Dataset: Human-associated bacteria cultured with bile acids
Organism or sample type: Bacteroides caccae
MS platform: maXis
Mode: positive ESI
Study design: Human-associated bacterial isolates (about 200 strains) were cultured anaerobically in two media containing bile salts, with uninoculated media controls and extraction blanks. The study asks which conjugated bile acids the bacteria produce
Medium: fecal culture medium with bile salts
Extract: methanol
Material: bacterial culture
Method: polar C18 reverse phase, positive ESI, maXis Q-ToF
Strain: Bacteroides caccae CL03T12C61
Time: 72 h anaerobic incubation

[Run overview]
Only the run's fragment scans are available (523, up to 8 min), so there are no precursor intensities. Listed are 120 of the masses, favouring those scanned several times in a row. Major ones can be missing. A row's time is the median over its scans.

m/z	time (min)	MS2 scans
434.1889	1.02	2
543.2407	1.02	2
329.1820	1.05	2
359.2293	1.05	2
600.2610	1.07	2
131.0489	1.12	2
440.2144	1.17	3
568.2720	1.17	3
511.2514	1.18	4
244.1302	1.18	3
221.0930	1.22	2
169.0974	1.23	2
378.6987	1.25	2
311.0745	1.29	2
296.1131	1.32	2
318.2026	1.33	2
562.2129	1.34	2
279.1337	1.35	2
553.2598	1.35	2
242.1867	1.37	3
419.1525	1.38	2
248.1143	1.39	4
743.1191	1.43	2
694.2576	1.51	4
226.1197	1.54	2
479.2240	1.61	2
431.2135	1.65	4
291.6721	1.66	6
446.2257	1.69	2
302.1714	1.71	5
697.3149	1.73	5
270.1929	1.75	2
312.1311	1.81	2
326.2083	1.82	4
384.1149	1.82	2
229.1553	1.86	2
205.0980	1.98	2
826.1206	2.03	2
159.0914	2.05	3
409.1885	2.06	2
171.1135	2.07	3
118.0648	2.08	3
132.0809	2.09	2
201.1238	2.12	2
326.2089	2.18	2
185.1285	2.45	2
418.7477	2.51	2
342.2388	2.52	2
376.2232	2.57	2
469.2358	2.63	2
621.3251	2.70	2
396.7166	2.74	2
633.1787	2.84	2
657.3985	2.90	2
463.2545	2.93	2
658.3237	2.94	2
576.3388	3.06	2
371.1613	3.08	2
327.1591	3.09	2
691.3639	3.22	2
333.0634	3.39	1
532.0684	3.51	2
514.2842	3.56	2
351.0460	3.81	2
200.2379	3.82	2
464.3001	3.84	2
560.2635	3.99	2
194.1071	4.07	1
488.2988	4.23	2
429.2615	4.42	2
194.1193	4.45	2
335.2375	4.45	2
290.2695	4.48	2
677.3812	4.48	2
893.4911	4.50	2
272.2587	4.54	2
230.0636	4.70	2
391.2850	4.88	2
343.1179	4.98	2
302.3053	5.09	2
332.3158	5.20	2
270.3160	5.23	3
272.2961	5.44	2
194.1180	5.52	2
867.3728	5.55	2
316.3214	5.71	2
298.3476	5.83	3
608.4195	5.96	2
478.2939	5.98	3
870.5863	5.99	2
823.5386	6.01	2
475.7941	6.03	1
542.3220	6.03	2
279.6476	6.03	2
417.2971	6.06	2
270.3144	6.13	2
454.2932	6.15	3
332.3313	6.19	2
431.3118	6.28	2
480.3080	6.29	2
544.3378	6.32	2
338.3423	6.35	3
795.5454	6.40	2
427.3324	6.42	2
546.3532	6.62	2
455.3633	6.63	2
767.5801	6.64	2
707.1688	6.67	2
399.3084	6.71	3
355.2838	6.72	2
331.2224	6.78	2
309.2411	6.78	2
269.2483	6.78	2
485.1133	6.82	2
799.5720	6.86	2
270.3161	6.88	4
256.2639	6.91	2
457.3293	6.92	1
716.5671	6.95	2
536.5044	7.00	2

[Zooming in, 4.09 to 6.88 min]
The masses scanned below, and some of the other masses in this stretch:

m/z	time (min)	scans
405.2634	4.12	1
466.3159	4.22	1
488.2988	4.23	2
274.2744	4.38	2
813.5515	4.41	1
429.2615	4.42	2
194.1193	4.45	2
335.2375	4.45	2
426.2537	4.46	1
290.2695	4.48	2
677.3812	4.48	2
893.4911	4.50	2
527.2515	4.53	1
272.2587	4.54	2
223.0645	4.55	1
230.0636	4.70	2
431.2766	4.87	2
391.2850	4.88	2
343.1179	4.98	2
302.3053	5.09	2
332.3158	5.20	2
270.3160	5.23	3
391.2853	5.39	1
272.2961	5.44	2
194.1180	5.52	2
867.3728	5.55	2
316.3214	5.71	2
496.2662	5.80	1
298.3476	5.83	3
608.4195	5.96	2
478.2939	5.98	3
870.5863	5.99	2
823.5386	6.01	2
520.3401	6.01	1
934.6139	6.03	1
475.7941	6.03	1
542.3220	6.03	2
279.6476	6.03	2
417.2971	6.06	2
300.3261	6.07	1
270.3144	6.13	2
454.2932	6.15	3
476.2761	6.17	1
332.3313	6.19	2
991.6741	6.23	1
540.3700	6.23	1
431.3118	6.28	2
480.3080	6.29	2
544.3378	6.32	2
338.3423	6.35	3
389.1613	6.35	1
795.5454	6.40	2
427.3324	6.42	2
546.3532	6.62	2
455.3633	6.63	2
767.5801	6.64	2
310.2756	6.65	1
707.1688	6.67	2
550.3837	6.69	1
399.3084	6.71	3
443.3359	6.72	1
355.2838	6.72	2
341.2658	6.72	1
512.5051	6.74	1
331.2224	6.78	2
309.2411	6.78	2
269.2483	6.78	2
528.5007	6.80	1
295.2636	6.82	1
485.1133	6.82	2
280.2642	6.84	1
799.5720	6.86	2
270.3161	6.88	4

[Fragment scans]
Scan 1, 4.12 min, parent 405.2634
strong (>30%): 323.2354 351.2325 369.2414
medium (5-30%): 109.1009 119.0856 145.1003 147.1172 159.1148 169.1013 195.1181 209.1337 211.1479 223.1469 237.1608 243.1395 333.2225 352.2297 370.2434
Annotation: C24H37O5+; most likely C24H36O5 as [M+H]+. No structure assigned.
Ranked candidates for C24H36O5 [M+H]+:
- 3a-7,12-diketo-cholanic-acid, CC(CCC(=O)O)C1CCC2C3C(=O)CC4CC(O)CCC4(C)C3CC(=O)C12C, p=17%
- 3alpha,12alpha-Dihydroxy-6-oxo-5beta-chol-7-en-24-oic Acid, CC(CCC(=O)O)C1CCC2C3=CC(=O)C4CC(O)CCC4(C)C3CC(O)C21C, p=4%
- not listed, p=79%
Annotated peaks:
- m/z 369.2414 C24H33O3+ (2 H2O lost)
- m/z 351.2325 C24H31O2+ (3 H2O lost)
- m/z 333.2225 C24H29O+
- m/z 323.2354 C23H31O+
- m/z 211.1479 C16H19+
- m/z 209.1337 C16H17+
- m/z 169.1013 C13H13+
- m/z 147.1172 C11H15+
- m/z 145.1003 C11H13+
- m/z 119.0856 C9H11+
- m/z 109.1009 C8H13+

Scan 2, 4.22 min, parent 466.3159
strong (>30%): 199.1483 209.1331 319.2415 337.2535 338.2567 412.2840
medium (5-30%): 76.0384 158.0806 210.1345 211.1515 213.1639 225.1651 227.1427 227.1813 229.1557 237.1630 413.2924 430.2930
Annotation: Tentative: glycocholic acid (C26H43NO6, [M+H]+), CC(CCC(O)=NCC(=O)O)C1CCC2C3C(O)CC4CC(O)CCC4(C)C3CC(O)C12C, or a close isomer.
Annotated peaks:
- m/z 430.2930 C26H40NO4+ (2 H2O lost)
- m/z 412.2840 C26H38NO3+ (3 H2O lost)
- m/z 337.2535 C24H33O+
- m/z 319.2415 C24H31+
- m/z 237.1630 C18H21+
- m/z 227.1427 C16H19O+
- m/z 225.1651 C17H21+
- m/z 213.1639 C16H21+
- m/z 209.1331 C16H17+
- m/z 199.1483 C15H19+
- m/z 158.0806 C7H12NO3+
- m/z 76.0384 C2H6NO2+

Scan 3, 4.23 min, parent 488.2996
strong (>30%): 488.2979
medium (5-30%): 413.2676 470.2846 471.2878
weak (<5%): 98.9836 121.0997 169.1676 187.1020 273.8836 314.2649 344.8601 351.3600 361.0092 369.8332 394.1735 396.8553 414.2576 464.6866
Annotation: Comes out with scan 2, and together they fit one molecule, C26H43NO6, as [M+H]+ there and [M+Na]+ here. The ion is then C26H43NNaO6+.

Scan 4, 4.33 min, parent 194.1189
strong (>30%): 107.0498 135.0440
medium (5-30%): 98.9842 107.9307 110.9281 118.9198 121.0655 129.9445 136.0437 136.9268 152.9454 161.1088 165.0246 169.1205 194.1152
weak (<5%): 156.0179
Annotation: Ion formula C11H16NO2+; adduct and structure open. This scan alone may not settle the call.
Ranked candidates:
- (4-carboxyphenyl)methyl-trimethylazanium, C[N+](C)(C)Cc1ccc(C(=O)O)cc1 as [M]+, p=11%
- 2-phenyl-2-(trimethylazaniumyl)acetate, C[N+](C)(C)C(C(=O)[O-])c1ccccc1 as [M+H]+, p=3%
- C[N+](C)(C)CC(=O)c1ccc(O)cc1 as [M]+ (in silico), p=3%
- not listed, p=83%
Annotated peaks:
- m/z 194.1152 C11H16NO2+ precursor
- m/z 135.0440 C8H7O2+ (C3H9N lost)
- m/z 121.0655 C8H9O+ (C3H7NO lost)
- m/z 107.0498 C7H7O+ (C4H9NO lost)

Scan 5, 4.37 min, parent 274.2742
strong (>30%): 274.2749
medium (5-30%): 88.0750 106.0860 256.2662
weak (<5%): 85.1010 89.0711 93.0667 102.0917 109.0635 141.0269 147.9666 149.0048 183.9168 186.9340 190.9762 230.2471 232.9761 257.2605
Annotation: Tentatively Lauryldiethanolamine, CCCCCCCCCCCCN(CCO)CCO or a related isomer (C16H35NO2, [M+H]+).

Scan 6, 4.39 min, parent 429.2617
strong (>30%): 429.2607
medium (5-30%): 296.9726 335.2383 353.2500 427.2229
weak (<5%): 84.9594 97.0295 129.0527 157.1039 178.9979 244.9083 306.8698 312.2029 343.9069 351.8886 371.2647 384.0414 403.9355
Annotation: Ion formula C24H38NaO5+; adduct and structure open. This scan alone may not settle the call.

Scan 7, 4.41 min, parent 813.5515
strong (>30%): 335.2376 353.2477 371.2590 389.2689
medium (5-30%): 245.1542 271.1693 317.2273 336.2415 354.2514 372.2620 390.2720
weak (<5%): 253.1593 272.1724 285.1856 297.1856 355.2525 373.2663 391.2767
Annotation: Ion formula C48H77O10+; adduct and structure open. Likely class: Steroids and steroid derivatives.
Annotated peaks:
- m/z 389.2689 C24H37O4+
- m/z 371.2590 C24H35O3+
- m/z 353.2477 C24H33O2+
- m/z 335.2376 C24H31O+
- m/z 317.2273 C24H29+
- m/z 271.1693 C18H23O2+
- m/z 253.1593 C18H21O+
- m/z 245.1542 C16H21O2+

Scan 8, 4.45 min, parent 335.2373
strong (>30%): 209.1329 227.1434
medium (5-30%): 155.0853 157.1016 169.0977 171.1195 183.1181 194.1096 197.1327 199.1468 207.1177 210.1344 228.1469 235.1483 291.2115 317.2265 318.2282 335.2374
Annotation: Ion formula C24H31O+; adduct and structure open.
Annotated peaks:
- m/z 335.2374 C24H31O+ precursor
- m/z 317.2265 C24H29+ (H2O lost)
- m/z 291.2115 C22H27+ (C2H4O lost)
- m/z 235.1483 C18H19+
- m/z 227.1434 C16H19O+
- m/z 209.1329 C16H17+
- m/z 207.1177 C16H15+
- m/z 199.1468 C15H19+
- m/z 197.1327 C15H17+
- m/z 157.1016 C12H13+
- m/z 155.0853 C12H11+

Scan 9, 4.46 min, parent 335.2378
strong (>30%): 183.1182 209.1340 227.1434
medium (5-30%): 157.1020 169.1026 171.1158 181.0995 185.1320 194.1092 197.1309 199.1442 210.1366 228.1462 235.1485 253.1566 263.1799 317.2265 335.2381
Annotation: Ion formula C24H31O+; adduct and structure open. Possibly formed in the source.

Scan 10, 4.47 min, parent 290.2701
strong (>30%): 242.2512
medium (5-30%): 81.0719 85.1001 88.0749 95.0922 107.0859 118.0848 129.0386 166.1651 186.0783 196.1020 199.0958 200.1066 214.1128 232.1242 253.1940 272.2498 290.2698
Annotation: Ion formula probably C16H36NO3+. This scan alone may not settle the call. Much of the strong signal is not assigned to this ion.

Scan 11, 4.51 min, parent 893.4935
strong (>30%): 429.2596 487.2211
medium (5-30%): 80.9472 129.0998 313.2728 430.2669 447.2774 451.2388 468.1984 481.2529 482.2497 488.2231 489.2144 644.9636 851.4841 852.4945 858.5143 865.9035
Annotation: Neutral losses: C2H2O to 851.4841. No confident formula. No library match.

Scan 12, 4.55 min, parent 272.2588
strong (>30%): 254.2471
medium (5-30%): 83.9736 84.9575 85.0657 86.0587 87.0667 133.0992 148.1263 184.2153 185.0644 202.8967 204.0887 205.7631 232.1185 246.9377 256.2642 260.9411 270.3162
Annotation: Ion formula C16H34NO2+; adduct and structure open. Much of the strong signal is not assigned to this ion.

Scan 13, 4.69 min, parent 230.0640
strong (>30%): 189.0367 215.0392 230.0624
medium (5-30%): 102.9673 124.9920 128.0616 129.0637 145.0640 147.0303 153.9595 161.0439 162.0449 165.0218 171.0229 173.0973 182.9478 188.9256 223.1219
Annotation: Ion formula probably C13H12NOS+.

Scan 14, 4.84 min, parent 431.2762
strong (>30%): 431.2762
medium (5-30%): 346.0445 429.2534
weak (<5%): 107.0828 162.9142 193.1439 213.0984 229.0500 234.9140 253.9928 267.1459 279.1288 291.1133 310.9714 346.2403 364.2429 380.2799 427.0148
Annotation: Ion formula C24H40NaO5+; adduct and structure open. This scan alone may not settle the call.

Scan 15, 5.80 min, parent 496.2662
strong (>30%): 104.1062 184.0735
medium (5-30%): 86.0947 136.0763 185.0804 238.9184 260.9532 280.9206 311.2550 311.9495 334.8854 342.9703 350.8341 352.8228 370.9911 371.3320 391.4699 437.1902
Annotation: Neutral losses: C3H9N to 437.1902. By mass alone: 136.0763 C8H10NO+, 104.1062 C5H14NO+. No confident formula. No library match.

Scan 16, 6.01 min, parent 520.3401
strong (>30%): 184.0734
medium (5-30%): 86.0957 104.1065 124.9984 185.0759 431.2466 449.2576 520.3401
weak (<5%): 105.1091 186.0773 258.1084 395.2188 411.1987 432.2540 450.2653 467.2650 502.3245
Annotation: [M+H]+ of LPC 18:2, C26H50NO7P (rule-based lipid annotation). Double-bond position and branching are not determined.
Annotated peaks:
- m/z 520.3401 C26H51NO7P+ precursor
- m/z 184.0734 C5H15NO4P+
- m/z 124.9984 C2H6O4P+
- m/z 104.1065 C5H14NO+
- m/z 86.0957 C5H12N+

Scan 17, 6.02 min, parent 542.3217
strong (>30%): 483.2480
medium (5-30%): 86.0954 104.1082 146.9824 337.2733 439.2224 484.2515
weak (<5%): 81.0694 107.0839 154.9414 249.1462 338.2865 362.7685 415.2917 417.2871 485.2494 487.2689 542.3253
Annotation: Comes out with scan 16, and the two masses fit one molecule, C26H50NO7P, as [M+H]+ there and [M+Na]+ here. That would make the ion C26H50NNaO7P+.
Annotated peaks:
- m/z 542.3253 C26H50NNaO7P+ precursor
- m/z 483.2480 C23H41NaO7P+ (C3H9N lost)
- m/z 439.2224 C21H37NaO6P+
- m/z 146.9824 C2H5NaO4P+
- m/z 86.0954 C5H12N+

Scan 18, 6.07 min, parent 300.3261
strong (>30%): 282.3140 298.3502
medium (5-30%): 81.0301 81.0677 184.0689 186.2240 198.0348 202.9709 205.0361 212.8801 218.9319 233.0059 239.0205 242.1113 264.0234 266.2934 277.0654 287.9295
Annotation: Ion formula probably C19H42NO+. Much of the strong signal is not assigned to this ion.

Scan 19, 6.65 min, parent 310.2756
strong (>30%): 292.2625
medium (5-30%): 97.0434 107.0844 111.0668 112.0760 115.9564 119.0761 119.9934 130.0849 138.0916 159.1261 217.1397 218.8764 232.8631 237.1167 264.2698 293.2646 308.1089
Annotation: Ion formula C19H36NO2+; adduct and structure open.
Annotated peaks:
- m/z 292.2625 C19H34NO+ (H2O lost)
- m/z 264.2698 C18H34N+ (CH2O2 lost)
- m/z 138.0916 C8H12NO+
- m/z 130.0849 C6H12NO2+
- m/z 112.0760 C6H10NO+
- m/z 107.0844 C8H11+

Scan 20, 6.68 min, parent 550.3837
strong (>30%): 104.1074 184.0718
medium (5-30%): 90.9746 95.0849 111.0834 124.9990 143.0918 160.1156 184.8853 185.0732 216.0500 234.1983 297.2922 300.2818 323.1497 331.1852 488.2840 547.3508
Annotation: Likely the lipid LPC 20:1 (C28H56NO7P, [M+H]+).
Annotated peaks:
- m/z 331.1852 C13H32O7P+
- m/z 184.0718 C5H15NO4P+
- m/z 124.9990 C2H6O4P+
- m/z 104.1074 C5H14NO+
- m/z 95.0849 C7H11+

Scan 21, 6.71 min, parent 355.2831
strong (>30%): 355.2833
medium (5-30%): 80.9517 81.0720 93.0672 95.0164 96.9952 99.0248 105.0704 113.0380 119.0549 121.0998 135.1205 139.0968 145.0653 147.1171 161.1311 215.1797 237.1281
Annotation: Ion formula probably C21H39O4+. This scan alone may not settle the call.

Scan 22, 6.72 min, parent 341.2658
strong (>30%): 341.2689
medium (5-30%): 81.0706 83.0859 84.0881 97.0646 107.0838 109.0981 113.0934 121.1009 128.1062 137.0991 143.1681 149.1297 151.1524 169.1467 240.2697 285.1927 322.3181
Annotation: By mass alone: 121.1009 C9H13+, 83.0859 C6H11+, 81.0706 C6H9+. No confident formula. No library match.

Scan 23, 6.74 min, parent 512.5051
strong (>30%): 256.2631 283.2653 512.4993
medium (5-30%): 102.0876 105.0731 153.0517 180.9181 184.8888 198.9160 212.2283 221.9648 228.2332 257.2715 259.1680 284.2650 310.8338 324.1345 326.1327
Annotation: Ion formula probably C32H66NO3+.

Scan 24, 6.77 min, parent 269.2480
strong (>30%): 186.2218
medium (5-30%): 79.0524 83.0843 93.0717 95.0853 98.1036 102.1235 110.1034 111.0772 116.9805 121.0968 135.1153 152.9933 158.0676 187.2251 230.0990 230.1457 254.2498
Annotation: Ion formula probably C17H33O2+. Much of the strong signal is not assigned to this ion.

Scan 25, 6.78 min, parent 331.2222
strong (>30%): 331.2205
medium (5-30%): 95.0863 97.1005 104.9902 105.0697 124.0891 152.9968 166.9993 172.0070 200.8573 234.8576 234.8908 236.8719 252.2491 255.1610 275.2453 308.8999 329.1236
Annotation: By mass alone: 105.0697 C8H9+, 97.1005 C7H13+, 95.0863 C7H11+. No confident formula. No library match.

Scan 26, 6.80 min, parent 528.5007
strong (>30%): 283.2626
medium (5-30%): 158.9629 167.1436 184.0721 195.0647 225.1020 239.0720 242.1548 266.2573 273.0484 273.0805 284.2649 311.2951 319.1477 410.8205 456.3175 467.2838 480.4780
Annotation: Ion formula probably C32H66NO4+. This scan alone may not settle the call.

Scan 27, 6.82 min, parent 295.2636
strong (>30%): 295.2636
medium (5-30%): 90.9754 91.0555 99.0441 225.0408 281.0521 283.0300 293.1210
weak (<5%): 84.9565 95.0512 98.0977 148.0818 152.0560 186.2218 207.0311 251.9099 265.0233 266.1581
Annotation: Ion formula probably C19H35O2+.

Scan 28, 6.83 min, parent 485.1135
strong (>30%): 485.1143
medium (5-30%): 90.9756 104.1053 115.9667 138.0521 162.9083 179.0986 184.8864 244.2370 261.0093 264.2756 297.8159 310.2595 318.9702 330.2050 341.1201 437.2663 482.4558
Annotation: Ion formula C23H21F3N2NaO3S+; adduct and structure open. Another ion of the same compound would help confirm this.

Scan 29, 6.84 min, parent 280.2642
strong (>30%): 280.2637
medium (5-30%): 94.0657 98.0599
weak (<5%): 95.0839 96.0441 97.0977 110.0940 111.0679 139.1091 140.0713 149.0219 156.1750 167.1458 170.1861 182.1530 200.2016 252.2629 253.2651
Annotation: Ion formula probably C18H34NO+.

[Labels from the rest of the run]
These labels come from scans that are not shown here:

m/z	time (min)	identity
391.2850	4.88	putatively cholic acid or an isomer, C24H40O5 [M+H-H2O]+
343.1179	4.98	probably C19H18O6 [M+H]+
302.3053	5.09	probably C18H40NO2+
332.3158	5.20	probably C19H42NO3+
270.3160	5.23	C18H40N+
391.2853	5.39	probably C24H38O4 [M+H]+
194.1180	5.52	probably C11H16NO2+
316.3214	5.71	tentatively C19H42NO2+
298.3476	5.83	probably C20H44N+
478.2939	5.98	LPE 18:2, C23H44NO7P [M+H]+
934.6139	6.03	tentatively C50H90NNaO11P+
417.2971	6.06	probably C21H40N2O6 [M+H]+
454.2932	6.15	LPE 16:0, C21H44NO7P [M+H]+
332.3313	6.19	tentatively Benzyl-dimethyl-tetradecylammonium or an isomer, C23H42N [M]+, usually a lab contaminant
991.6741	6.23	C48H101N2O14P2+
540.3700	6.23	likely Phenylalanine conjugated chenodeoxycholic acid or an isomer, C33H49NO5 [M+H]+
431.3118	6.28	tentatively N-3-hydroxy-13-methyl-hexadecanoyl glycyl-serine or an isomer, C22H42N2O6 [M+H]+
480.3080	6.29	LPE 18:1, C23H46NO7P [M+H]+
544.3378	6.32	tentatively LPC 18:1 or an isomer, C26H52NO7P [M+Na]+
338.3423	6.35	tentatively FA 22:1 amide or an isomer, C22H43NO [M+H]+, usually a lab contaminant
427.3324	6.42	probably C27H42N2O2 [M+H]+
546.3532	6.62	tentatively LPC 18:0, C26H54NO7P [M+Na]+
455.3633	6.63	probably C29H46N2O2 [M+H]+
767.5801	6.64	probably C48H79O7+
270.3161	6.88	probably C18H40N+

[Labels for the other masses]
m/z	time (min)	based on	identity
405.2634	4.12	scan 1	probably C24H36O5 [M+H]+
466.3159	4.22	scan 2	tentatively glycocholic acid or an isomer, C26H43NO6 [M+H]+
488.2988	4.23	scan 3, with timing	probably [M+Na]+ of the molecule that gives 466.3159 (tentatively glycocholic acid or an isomer)
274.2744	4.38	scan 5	tentatively Lauryldiethanolamine or an isomer, C16H35NO2 [M+H]+, usually a lab contaminant
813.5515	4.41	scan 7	C48H77O10+
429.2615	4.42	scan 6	probably C24H38NaO5+
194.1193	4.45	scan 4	probably C11H16NO2+
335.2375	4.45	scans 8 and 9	C24H31O+
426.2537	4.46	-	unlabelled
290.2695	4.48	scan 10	tentatively C16H36NO3+ (the spectrum may be mixed)
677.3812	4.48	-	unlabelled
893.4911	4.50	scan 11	unlabelled
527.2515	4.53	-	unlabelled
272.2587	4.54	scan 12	probably C16H34NO2+ (the spectrum may be mixed)
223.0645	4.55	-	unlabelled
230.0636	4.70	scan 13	tentatively C13H12NOS+
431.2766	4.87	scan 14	probably C24H40NaO5+
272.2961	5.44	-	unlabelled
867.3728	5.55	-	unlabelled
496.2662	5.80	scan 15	unlabelled
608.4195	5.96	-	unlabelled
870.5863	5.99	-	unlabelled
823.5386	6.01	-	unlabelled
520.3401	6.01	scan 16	LPC 18:2, C26H50NO7P [M+H]+
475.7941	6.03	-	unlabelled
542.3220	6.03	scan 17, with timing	probably [M+Na]+ of the molecule that gives 520.3401 (LPC 18:2)
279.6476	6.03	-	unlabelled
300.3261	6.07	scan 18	tentatively C19H42NO+ (the spectrum may be mixed)
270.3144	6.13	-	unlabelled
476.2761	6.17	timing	probably [M+Na]+ of the molecule that gives 454.2932 (LPE 16:0)
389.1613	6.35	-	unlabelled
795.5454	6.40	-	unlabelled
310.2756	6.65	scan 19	C19H36NO2+
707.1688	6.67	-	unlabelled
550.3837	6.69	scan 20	likely LPC 20:1, C28H56NO7P [M+H]+
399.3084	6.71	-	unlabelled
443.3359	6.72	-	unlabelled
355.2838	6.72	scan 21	tentatively C21H39O4+
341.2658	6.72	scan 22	unlabelled
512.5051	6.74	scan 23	tentatively C32H66NO3+
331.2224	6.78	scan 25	unlabelled
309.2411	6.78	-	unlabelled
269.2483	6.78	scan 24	tentatively C17H33O2+ (the spectrum may be mixed)
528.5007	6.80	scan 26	tentatively C32H66NO4+
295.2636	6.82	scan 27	tentatively C19H35O2+
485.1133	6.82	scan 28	probably C23H21F3N2NaO3S+
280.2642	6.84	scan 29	tentatively C18H34NO+
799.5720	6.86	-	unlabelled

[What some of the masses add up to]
- At 4.22 min, 2 masses probably come from one molecule, tentatively glycocholic acid or an isomer (C26H43NO6): 466.3159 [M+H]+ and 488.2988 [M+Na]+.
- At 6.01 min, 2 masses probably come from one molecule, LPC 18:2 (C26H50NO7P): 520.3401 [M+H]+ and 542.3220 [M+Na]+.
- At 6.15 min, 2 masses probably come from one molecule, LPE 16:0 (C21H44NO7P): 454.2932 [M+H]+ and 476.2761 [M+Na]+.